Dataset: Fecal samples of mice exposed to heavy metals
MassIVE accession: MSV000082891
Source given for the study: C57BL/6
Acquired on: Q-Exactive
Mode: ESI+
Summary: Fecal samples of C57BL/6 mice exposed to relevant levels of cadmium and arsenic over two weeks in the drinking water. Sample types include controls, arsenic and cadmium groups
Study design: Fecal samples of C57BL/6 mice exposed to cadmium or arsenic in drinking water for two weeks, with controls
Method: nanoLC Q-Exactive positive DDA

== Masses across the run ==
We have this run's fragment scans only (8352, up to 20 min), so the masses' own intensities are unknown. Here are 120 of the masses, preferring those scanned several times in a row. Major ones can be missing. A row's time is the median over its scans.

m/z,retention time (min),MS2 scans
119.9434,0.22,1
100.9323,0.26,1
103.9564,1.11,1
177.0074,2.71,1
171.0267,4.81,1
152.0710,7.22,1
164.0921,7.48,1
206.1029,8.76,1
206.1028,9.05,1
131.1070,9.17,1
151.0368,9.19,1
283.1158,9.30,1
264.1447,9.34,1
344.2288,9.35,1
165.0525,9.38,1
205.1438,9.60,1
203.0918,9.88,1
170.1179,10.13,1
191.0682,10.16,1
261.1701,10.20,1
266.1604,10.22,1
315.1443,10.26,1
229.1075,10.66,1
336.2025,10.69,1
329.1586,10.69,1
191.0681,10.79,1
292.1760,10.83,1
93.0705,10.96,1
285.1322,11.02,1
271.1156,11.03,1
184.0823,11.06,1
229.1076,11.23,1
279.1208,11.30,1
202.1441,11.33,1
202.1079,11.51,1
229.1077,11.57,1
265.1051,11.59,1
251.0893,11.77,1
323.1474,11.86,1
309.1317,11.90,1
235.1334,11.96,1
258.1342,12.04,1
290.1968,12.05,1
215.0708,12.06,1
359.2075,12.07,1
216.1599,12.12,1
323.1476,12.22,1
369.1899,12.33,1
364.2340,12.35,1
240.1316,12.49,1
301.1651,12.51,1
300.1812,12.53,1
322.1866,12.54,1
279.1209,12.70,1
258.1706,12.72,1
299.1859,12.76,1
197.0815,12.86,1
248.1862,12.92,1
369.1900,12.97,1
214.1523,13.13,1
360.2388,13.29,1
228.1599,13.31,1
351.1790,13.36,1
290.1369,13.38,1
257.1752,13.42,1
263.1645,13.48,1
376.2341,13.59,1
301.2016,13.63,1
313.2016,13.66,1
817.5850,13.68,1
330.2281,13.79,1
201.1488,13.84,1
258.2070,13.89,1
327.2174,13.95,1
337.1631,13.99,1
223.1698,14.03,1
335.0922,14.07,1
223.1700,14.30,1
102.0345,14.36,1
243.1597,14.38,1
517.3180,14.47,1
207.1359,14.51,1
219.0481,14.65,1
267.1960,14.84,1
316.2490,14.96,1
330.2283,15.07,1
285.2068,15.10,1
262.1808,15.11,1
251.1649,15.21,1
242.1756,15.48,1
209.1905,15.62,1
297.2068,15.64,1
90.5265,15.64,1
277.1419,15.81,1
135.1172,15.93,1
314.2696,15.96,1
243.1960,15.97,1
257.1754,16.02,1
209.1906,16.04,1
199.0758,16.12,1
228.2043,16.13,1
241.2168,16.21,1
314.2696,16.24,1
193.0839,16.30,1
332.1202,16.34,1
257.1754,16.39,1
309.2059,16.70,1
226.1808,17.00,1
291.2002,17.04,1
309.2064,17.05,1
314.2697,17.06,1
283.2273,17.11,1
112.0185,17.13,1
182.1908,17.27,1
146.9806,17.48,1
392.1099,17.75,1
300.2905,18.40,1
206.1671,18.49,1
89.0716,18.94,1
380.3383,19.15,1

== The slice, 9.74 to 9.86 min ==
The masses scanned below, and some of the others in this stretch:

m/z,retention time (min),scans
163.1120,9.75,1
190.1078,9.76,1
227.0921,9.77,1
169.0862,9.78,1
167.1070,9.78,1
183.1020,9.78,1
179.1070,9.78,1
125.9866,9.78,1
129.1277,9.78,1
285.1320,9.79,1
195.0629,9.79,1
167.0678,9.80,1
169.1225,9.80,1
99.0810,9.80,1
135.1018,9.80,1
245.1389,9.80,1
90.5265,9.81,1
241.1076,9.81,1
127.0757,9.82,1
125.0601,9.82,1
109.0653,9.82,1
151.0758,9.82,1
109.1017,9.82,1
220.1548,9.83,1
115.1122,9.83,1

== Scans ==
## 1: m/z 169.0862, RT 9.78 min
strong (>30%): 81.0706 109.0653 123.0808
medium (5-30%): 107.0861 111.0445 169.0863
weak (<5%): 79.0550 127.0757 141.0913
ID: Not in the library, but it fragments like 4-hydroxy-3-methylbenzoic acid (Cc1cc(C(=O)O)ccc1O) offset by +16.0313 = +CH4. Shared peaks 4, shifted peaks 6. So [M+H]+ of C9H12O3. The formula is firmer than the structure.
Assigned peaks: 169.0863: C9H13O3+ (precursor); 141.0913: C8H13O2+ loss of CO; 127.0757: C7H11O2+ loss of C2H2O; 111.0445: C6H7O2+ loss of C3H6O; 109.0653: C7H9O+ loss of C2H4O2; 107.0861: C8H11+ loss of CH2O3; 81.0706: C6H9+ loss of C3H4O3; 79.0550: C6H7+ loss of C3H6O3

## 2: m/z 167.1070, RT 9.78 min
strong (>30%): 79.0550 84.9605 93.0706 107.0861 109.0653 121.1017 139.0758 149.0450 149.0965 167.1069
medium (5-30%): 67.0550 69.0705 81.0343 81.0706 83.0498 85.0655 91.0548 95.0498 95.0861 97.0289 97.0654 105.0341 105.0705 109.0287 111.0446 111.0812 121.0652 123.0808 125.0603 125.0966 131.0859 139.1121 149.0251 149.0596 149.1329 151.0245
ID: Ion C10H15O2+, likely [M+H]+ of C10H14O2; structure open.
Assigned peaks: 167.1069: C10H15O2+ (precursor); 149.0965: C10H13O+ loss of H2O; 139.1121: C9H15O+ loss of CO; 139.0758: C8H11O2+ loss of C2H4; 131.0859: C10H11+ loss of 2 H2O; 125.0966: C8H13O+ loss of C2H2O; 125.0603: C7H9O2+ loss of C3H6; 121.1017: C9H13+ loss of CH2O2; 121.0652: C8H9O+ loss of C2H6O; 111.0812: C7H11O+ loss of C3H4O; 111.0446: C6H7O2+ loss of C4H8; 109.0653: C7H9O+ loss of C3H6O; 109.0287: C6H5O2+ loss of C4H10; 107.0861: C8H11+ loss of C2H4O2; 105.0705: C8H9+ loss of C2H6O2; 105.0341: C7H5O+; 97.0654: C6H9O+ loss of C4H6O; 97.0289: C5H5O2+ loss of C5H10; 95.0861: C7H11+ loss of C3H4O2; 95.0498: C6H7O+ loss of C4H8O; 93.0706: C7H9+ loss of C3H6O2; 91.0548: C7H7+ loss of C3H8O2; 85.0655: C5H9O+ loss of C5H6O; 83.0498: C5H7O+ loss of C5H8O; 81.0706: C6H9+ loss of C4H6O2; 81.0343: C5H5O+ loss of C5H10O; 79.0550: C6H7+ loss of C4H8O2; 69.0705: C5H9+ loss of C5H6O2; 67.0550: C5H7+ loss of C5H8O2

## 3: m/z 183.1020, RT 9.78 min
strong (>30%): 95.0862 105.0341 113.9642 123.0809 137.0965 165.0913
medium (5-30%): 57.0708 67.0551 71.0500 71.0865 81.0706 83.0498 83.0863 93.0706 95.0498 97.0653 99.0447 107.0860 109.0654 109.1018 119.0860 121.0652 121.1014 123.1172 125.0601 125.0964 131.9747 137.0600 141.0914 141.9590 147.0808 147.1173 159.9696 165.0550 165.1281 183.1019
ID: Ion C10H15O3+, likely [M+H]+ of C10H14O3; structure open.
Assigned peaks: 183.1019: C10H15O3+ (precursor); 165.0913: C10H13O2+ loss of H2O; 147.0808: C10H11O+ loss of 2 H2O; 141.0914: C8H13O2+ loss of C2H2O; 137.0965: C9H13O+ loss of CH2O2; 137.0600: C8H9O2+ loss of C2H6O; 125.0964: C8H13O+ loss of C2H2O2; 125.0601: C7H9O2+ loss of C3H6O; 121.1014: C9H13+ loss of CH2O3; 121.0652: C8H9O+ loss of C2H6O2; 119.0860: C9H11+ loss of CH2O2 + H2O; 109.1018: C8H13+ loss of C2H2O3; 109.0654: C7H9O+ loss of C3H6O2; 107.0860: C8H11+ loss of C2H4O3; 105.0341: C7H5O+; 99.0447: C5H7O2+ loss of C5H8O; 97.0653: C6H9O+ loss of C4H6O2; 95.0862: C7H11+ loss of C3H4O3; 95.0498: C6H7O+ loss of C4H8O2; 93.0706: C7H9+ loss of C3H6O3; 83.0863: C6H11+ loss of C4H4O3; 83.0498: C5H7O+ loss of C5H8O2; 81.0706: C6H9+ loss of C4H6O3; 71.0865: C5H11+ loss of C5H4O3; 71.0500: C4H7O+ loss of C6H8O2; 67.0551: C5H7+ loss of C5H8O3; 57.0708: C4H9+ loss of C6H6O3

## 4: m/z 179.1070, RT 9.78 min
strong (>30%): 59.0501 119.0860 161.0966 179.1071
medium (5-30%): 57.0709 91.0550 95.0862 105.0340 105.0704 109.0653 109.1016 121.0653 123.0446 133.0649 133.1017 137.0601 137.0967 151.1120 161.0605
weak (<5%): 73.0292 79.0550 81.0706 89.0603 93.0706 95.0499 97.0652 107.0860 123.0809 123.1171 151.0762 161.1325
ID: Composition C11H15O2+; not identified further.
Assigned peaks: 179.1071: C11H15O2+ (precursor); 161.0966: C11H13O+ loss of H2O; 151.1120: C10H15O+ loss of CO; 137.0967: C9H13O+ loss of C2H2O; 137.0601: C8H9O2+ loss of C3H6; 133.1017: C10H13+ loss of CH2O2; 133.0649: C9H9O+ loss of C2H6O; 123.1171: C9H15+ loss of C2O2; 123.0446: C7H7O2+ loss of C4H8; 121.0653: C8H9O+ loss of C3H6O; 119.0860: C9H11+ loss of C2H4O2; 109.1016: C8H13+ loss of C3H2O2; 109.0653: C7H9O+ loss of C4H6O; 107.0860: C8H11+ loss of C3H4O2; 105.0704: C8H9+ loss of C3H6O2; 105.0340: C7H5O+ loss of C4H10O; 95.0862: C7H11+ loss of C4H4O2; 95.0499: C6H7O+ loss of C5H8O; 93.0706: C7H9+ loss of C4H6O2; 91.0550: C7H7+ loss of C4H8O2; 81.0706: C6H9+ loss of C5H6O2; 79.0550: C6H7+ loss of C5H8O2; 73.0292: C3H5O2+ loss of C8H10; 59.0501: C3H7O+ loss of C8H8O; 57.0709: C4H9+ loss of C7H6O2

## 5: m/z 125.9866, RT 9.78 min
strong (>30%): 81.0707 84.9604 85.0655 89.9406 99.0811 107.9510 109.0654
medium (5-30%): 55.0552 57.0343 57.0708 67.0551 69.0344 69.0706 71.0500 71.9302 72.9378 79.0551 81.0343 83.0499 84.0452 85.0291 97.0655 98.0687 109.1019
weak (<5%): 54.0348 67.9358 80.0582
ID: No formula scored well. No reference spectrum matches.

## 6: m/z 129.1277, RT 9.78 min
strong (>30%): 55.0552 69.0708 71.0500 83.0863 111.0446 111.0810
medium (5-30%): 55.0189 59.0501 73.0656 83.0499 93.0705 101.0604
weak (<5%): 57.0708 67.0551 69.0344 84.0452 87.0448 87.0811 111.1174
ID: Ion C8H17O+, likely [M+H]+ of C8H16O; structure open.
Assigned peaks: 87.0811: C5H11O+ loss of C3H6; 83.0863: C6H11+ loss of C2H6O; 73.0656: C4H9O+ loss of C4H8; 71.0500: C4H7O+ loss of C4H10; 69.0708: C5H9+ loss of C3H8O; 59.0501: C3H7O+ loss of C5H10; 57.0708: C4H9+ loss of C4H8O; 55.0552: C4H7+ loss of C4H10O
Structure candidates for C8H16O [M+H]+, most likely first: 1-Octen-3-ol, C=CC(O)CCCCC (0.11); 3,4-dimethylhexanal, CCC(C)C(C)CC=O (0.03); not listed (0.86)

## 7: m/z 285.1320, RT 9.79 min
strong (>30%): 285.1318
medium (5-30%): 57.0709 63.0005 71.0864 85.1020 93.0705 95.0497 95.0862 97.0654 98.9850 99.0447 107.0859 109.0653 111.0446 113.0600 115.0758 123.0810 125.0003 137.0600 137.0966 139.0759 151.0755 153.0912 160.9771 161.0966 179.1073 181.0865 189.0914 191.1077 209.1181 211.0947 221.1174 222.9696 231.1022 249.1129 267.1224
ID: Ion formula probably C12H22NaO6+. Another ion of the same compound would help confirm this.
Assigned peaks: 285.1318: C12H22NaO6+ (precursor); 267.1224: C12H20NaO5+ loss of H2O; 211.0947: C9H16NaO4+ loss of C3H6O2; 209.1181: C12H17O3+; 191.1077: C12H15O2+; 189.0914: C12H13O2+; 181.0865: C10H13O3+; 179.1073: C11H15O2+; 161.0966: C11H13O+; 153.0912: C9H13O2+; 151.0755: C9H11O2+; 139.0759: C8H11O2+; 137.0966: C9H13O+; 137.0600: C8H9O2+; 115.0758: C6H11O2+ loss of C6H11NaO4; 113.0600: C6H9O2+ loss of C6H13NaO4; 111.0446: C6H7O2+; 109.0653: C7H9O+; 107.0859: C8H11+; 99.0447: C5H7O2+ loss of C7H15NaO4; 97.0654: C6H9O+ loss of C6H13NaO5; 95.0862: C7H11+ loss of C5H11NaO6; 95.0497: C6H7O+; 93.0705: C7H9+; 85.1020: C6H13+; 71.0864: C5H11+; 57.0709: C4H9+

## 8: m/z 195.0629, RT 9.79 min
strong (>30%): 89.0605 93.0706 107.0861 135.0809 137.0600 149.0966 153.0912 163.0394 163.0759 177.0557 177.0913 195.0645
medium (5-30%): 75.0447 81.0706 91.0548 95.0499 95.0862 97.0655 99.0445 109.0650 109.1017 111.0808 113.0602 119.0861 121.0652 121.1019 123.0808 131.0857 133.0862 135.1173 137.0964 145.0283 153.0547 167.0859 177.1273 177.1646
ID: Composition C8H12NaO4+; not identified further. Another ion of the same compound would help confirm this.

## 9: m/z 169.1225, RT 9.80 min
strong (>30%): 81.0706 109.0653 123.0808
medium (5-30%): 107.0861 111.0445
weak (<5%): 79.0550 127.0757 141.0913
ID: Composition C10H17O2+; not identified further.
Assigned peaks: 127.0757: C7H11O2+ loss of C3H6; 111.0445: C6H7O2+ loss of C4H10; 109.0653: C7H9O+ loss of C3H8O; 107.0861: C8H11+ loss of C2H6O2; 81.0706: C6H9+ loss of C4H8O2; 79.0550: C6H7+ loss of C4H10O2

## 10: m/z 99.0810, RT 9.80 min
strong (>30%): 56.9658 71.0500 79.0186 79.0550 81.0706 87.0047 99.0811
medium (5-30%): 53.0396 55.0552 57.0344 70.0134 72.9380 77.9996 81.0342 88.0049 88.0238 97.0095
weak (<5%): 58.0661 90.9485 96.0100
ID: Composition C6H11O+; not identified further.

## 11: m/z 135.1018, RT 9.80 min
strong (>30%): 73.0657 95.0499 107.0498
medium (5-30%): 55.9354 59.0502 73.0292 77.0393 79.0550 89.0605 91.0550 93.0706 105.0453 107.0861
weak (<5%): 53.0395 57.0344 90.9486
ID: Ion C6H15O3+, likely [M+H]+ of C6H14O3; structure open.

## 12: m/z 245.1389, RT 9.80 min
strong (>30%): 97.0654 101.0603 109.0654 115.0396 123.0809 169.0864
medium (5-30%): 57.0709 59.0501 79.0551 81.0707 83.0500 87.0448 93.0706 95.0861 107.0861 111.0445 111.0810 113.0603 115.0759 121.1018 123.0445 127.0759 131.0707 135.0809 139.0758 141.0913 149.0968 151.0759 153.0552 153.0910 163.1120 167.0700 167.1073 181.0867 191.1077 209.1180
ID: Composition C12H21O5+; not identified further. Another ion of the same compound would help confirm this.
Assigned peaks: 209.1180: C12H17O3+ loss of 2 H2O; 191.1077: C12H15O2+ loss of 3 H2O; 181.0867: C10H13O3+; 169.0864: C9H13O3+ loss of C3H8O2; 167.1073: C10H15O2+ loss of C2H6O3; 163.1120: C11H15O+; 153.0910: C9H13O2+ loss of C3H8O3; 151.0759: C9H11O2+; 149.0968: C10H13O+; 141.0913: C8H13O2+ loss of C4H8O3; 139.0758: C8H11O2+ loss of C4H10O3; 135.0809: C9H11O+; 131.0707: C6H11O3+ loss of C6H10O2; 127.0759: C7H11O2+ loss of C5H10O3; 123.0445: C7H7O2+; 121.1018: C9H13+ loss of C3H8O5; 115.0759: C6H11O2+ loss of C6H10O3; 115.0396: C5H7O3+ loss of C7H14O2; 113.0603: C6H9O2+ loss of C6H12O3; 111.0810: C7H11O+ loss of C5H10O4; 111.0445: C6H7O2+ loss of C6H14O3; 109.0654: C7H9O+ loss of C5H12O4; 107.0861: C8H11+ loss of C4H10O5; 101.0603: C5H9O2+ loss of C7H12O3; 97.0654: C6H9O+ loss of C6H12O4; 95.0861: C7H11+ loss of C5H10O5; 93.0706: C7H9+ loss of C5H12O5; 87.0448: C4H7O2+ loss of C8H14O3; 83.0500: C5H7O+ loss of C7H14O4; 81.0707: C6H9+ loss of C6H12O5; 79.0551: C6H7+ loss of C6H14O5; 59.0501: C3H7O+ loss of C9H14O4; 57.0709: C4H9+ loss of C8H12O5

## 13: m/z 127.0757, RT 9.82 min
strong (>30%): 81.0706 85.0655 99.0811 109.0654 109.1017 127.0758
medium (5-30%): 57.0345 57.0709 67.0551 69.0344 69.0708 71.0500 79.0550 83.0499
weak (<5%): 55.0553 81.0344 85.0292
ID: Composition C7H11O2+; not identified further.
Assigned peaks: 127.0758: C7H11O2+ (precursor); 109.0654: C7H9O+ loss of H2O; 99.0811: C6H11O+ loss of CO; 85.0655: C5H9O+ loss of C2H2O; 85.0292: C4H5O2+ loss of C3H6; 83.0499: C5H7O+ loss of C2H4O; 81.0706: C6H9+ loss of CH2O2; 81.0344: C5H5O+ loss of C2H6O; 79.0550: C6H7+ loss of CH4O2; 71.0500: C4H7O+ loss of C3H4O; 69.0708: C5H9+ loss of C2H2O2; 69.0344: C4H5O+ loss of C3H6O; 67.0551: C5H7+ loss of C2H4O2; 57.0709: C4H9+ loss of C3H2O2; 57.0345: C3H5O+ loss of C4H6O; 55.0553: C4H7+ loss of C3H4O2

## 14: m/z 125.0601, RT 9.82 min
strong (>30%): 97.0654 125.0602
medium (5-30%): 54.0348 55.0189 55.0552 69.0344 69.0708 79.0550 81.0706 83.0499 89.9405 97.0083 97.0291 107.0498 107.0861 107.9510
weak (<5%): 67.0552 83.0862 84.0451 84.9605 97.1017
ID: Composition C7H9O2+; not identified further.
Assigned peaks: 125.0602: C7H9O2+ (precursor); 107.0498: C7H7O+ loss of H2O; 97.0654: C6H9O+ loss of CO; 97.0291: C5H5O2+ loss of C2H4; 83.0499: C5H7O+ loss of C2H2O; 81.0706: C6H9+ loss of CO2; 79.0550: C6H7+ loss of CH2O2; 69.0708: C5H9+ loss of C2O2; 69.0344: C4H5O+ loss of C3H4O; 67.0552: C5H7+ loss of C2H2O2; 55.0552: C4H7+ loss of C3H2O2; 55.0189: C3H3O+ loss of C4H6O

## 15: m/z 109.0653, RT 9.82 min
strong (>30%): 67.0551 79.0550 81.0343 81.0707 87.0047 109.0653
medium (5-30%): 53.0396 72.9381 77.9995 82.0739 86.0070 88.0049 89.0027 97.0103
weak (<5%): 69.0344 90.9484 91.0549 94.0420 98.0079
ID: Composition C7H9O+; not identified further.
Assigned peaks: 109.0653: C7H9O+ (precursor); 81.0707: C6H9+ loss of CO; 81.0343: C5H5O+ loss of C2H4; 79.0550: C6H7+ loss of CH2O; 69.0344: C4H5O+ loss of C3H4; 67.0551: C5H7+ loss of C2H2O; 53.0396: C4H5+ loss of C3H4O

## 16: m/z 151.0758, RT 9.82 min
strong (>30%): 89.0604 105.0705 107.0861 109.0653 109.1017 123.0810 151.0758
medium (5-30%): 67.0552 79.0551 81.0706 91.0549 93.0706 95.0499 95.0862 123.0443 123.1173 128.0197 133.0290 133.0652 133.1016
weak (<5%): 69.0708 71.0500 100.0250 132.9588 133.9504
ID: Composition C9H11O2+; not identified further.
Assigned peaks: 151.0758: C9H11O2+ (precursor); 133.0652: C9H9O+ loss of H2O; 123.0443: C7H7O2+ loss of C2H4; 109.0653: C7H9O+ loss of C2H2O; 107.0861: C8H11+ loss of CO2; 105.0705: C8H9+ loss of CH2O2; 95.0862: C7H11+ loss of C2O2; 95.0499: C6H7O+ loss of C3H4O; 93.0706: C7H9+ loss of C2H2O2; 91.0549: C7H7+ loss of C2H4O2; 81.0706: C6H9+ loss of C3H2O2; 79.0551: C6H7+ loss of C3H4O2; 69.0708: C5H9+ loss of C4H2O2; 67.0552: C5H7+ loss of C4H4O2

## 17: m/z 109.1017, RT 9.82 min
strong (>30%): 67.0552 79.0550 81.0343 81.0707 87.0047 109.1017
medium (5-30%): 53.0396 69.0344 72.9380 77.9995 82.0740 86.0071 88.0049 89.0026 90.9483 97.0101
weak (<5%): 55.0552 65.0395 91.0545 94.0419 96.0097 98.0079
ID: Composition C8H13+; not identified further.
Assigned peaks: 109.1017: C8H13+ (precursor); 81.0707: C6H9+ loss of C2H4; 79.0550: C6H7+ loss of C2H6; 67.0552: C5H7+ loss of C3H6; 65.0395: C5H5+ loss of C3H8; 53.0396: C4H5+ loss of C4H8

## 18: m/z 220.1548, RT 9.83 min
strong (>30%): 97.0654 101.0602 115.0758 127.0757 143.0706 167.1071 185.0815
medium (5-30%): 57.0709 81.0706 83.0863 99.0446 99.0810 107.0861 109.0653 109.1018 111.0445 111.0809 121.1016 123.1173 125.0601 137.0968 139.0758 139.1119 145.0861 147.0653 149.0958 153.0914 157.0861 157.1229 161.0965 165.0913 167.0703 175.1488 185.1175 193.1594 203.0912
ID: Ion C10H22NO4+, likely [M+NH4]+ of C10H18O4; structure open.
Assigned peaks: 185.1175: C10H17O3+ loss of H2O + NH3; 167.1071: C10H15O2+ loss of 2 H2O + NH3; 157.1229: C9H17O2+ loss of CH5NO2; 157.0861: C8H13O3+; 153.0914: C9H13O2+; 147.0653: C6H11O4+ loss of C4H11N; 145.0861: C7H13O3+ loss of C3H9NO; 143.0706: C7H11O3+; 139.1119: C9H15O+; 139.0758: C8H11O2+; 137.0968: C9H13O+; 127.0757: C7H11O2+; 125.0601: C7H9O2+; 123.1173: C9H15+; 121.1016: C9H13+; 115.0758: C6H11O2+ loss of C4H11NO2; 111.0809: C7H11O+; 111.0445: C6H7O2+; 109.1018: C8H13+; 109.0653: C7H9O+; 107.0861: C8H11+; 101.0602: C5H9O2+ loss of C5H13NO2; 99.0810: C6H11O+ loss of C4H11NO3; 99.0446: C5H7O2+; 97.0654: C6H9O+; 83.0863: C6H11+ loss of C4H11NO4; 81.0706: C6H9+; 57.0709: C4H9+ loss of C6H13NO4

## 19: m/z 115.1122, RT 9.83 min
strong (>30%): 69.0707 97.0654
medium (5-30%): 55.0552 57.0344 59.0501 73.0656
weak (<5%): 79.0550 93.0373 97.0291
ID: Ion C7H15O+, likely [M+H]+ of C7H14O; structure open. Likely class: Organooxygen compounds.
Assigned peaks: 73.0656: C4H9O+ loss of C3H6; 69.0707: C5H9+ loss of C2H6O; 59.0501: C3H7O+ loss of C4H8; 57.0344: C3H5O+ loss of C4H10; 55.0552: C4H7+ loss of C3H8O

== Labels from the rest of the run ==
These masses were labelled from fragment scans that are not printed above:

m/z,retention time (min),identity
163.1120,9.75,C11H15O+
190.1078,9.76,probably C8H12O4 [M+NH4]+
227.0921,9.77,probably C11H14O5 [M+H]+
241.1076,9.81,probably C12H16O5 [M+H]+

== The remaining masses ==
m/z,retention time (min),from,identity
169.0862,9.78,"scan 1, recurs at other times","probably C9H12O3 [M+H]+ (perhaps background, or a peak's tail)"
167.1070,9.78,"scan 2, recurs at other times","probably C10H14O2 [M+H]+ (perhaps background, or a peak's tail)"
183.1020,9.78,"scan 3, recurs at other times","probably C10H14O3 [M+H]+ (perhaps background, or a peak's tail)"
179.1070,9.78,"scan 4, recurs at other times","C11H15O2+ (perhaps background, or a peak's tail)"
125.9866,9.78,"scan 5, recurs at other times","unknown (perhaps background, or a peak's tail)"
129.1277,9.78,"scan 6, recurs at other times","probably C8H16O [M+H]+ (perhaps background, or a peak's tail)"
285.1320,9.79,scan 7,tentatively C12H22NaO6+
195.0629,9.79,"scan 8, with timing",probably [M+Na]+ of the molecule that gives 190.1078 (C8H12O4)
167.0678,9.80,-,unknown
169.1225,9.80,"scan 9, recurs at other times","C10H17O2+ (perhaps background, or a peak's tail)"
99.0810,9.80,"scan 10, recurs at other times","probably C6H11O+ (perhaps background, or a peak's tail)"
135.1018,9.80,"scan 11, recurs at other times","probably C6H14O3 [M+H]+ (perhaps background, or a peak's tail)"
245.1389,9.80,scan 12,probably C12H21O5+
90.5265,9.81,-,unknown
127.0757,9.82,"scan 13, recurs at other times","C7H11O2+ (perhaps background, or a peak's tail)"
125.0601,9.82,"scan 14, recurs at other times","C7H9O2+ (perhaps background, or a peak's tail)"
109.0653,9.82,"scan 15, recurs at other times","C7H9O+ (perhaps background, or a peak's tail)"
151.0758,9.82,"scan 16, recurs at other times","C9H11O2+ (perhaps background, or a peak's tail)"
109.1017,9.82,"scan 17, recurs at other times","C8H13+ (perhaps background, or a peak's tail)"
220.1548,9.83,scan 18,probably C10H18O4 [M+NH4]+
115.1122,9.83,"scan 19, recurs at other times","probably C7H14O [M+H]+ (perhaps background, or a peak's tail)"

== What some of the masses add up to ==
- At 9.76 min, 2 masses probably come from one molecule, C8H12O4: 190.1078 [M+NH4]+ and 195.0629 [M+Na]+.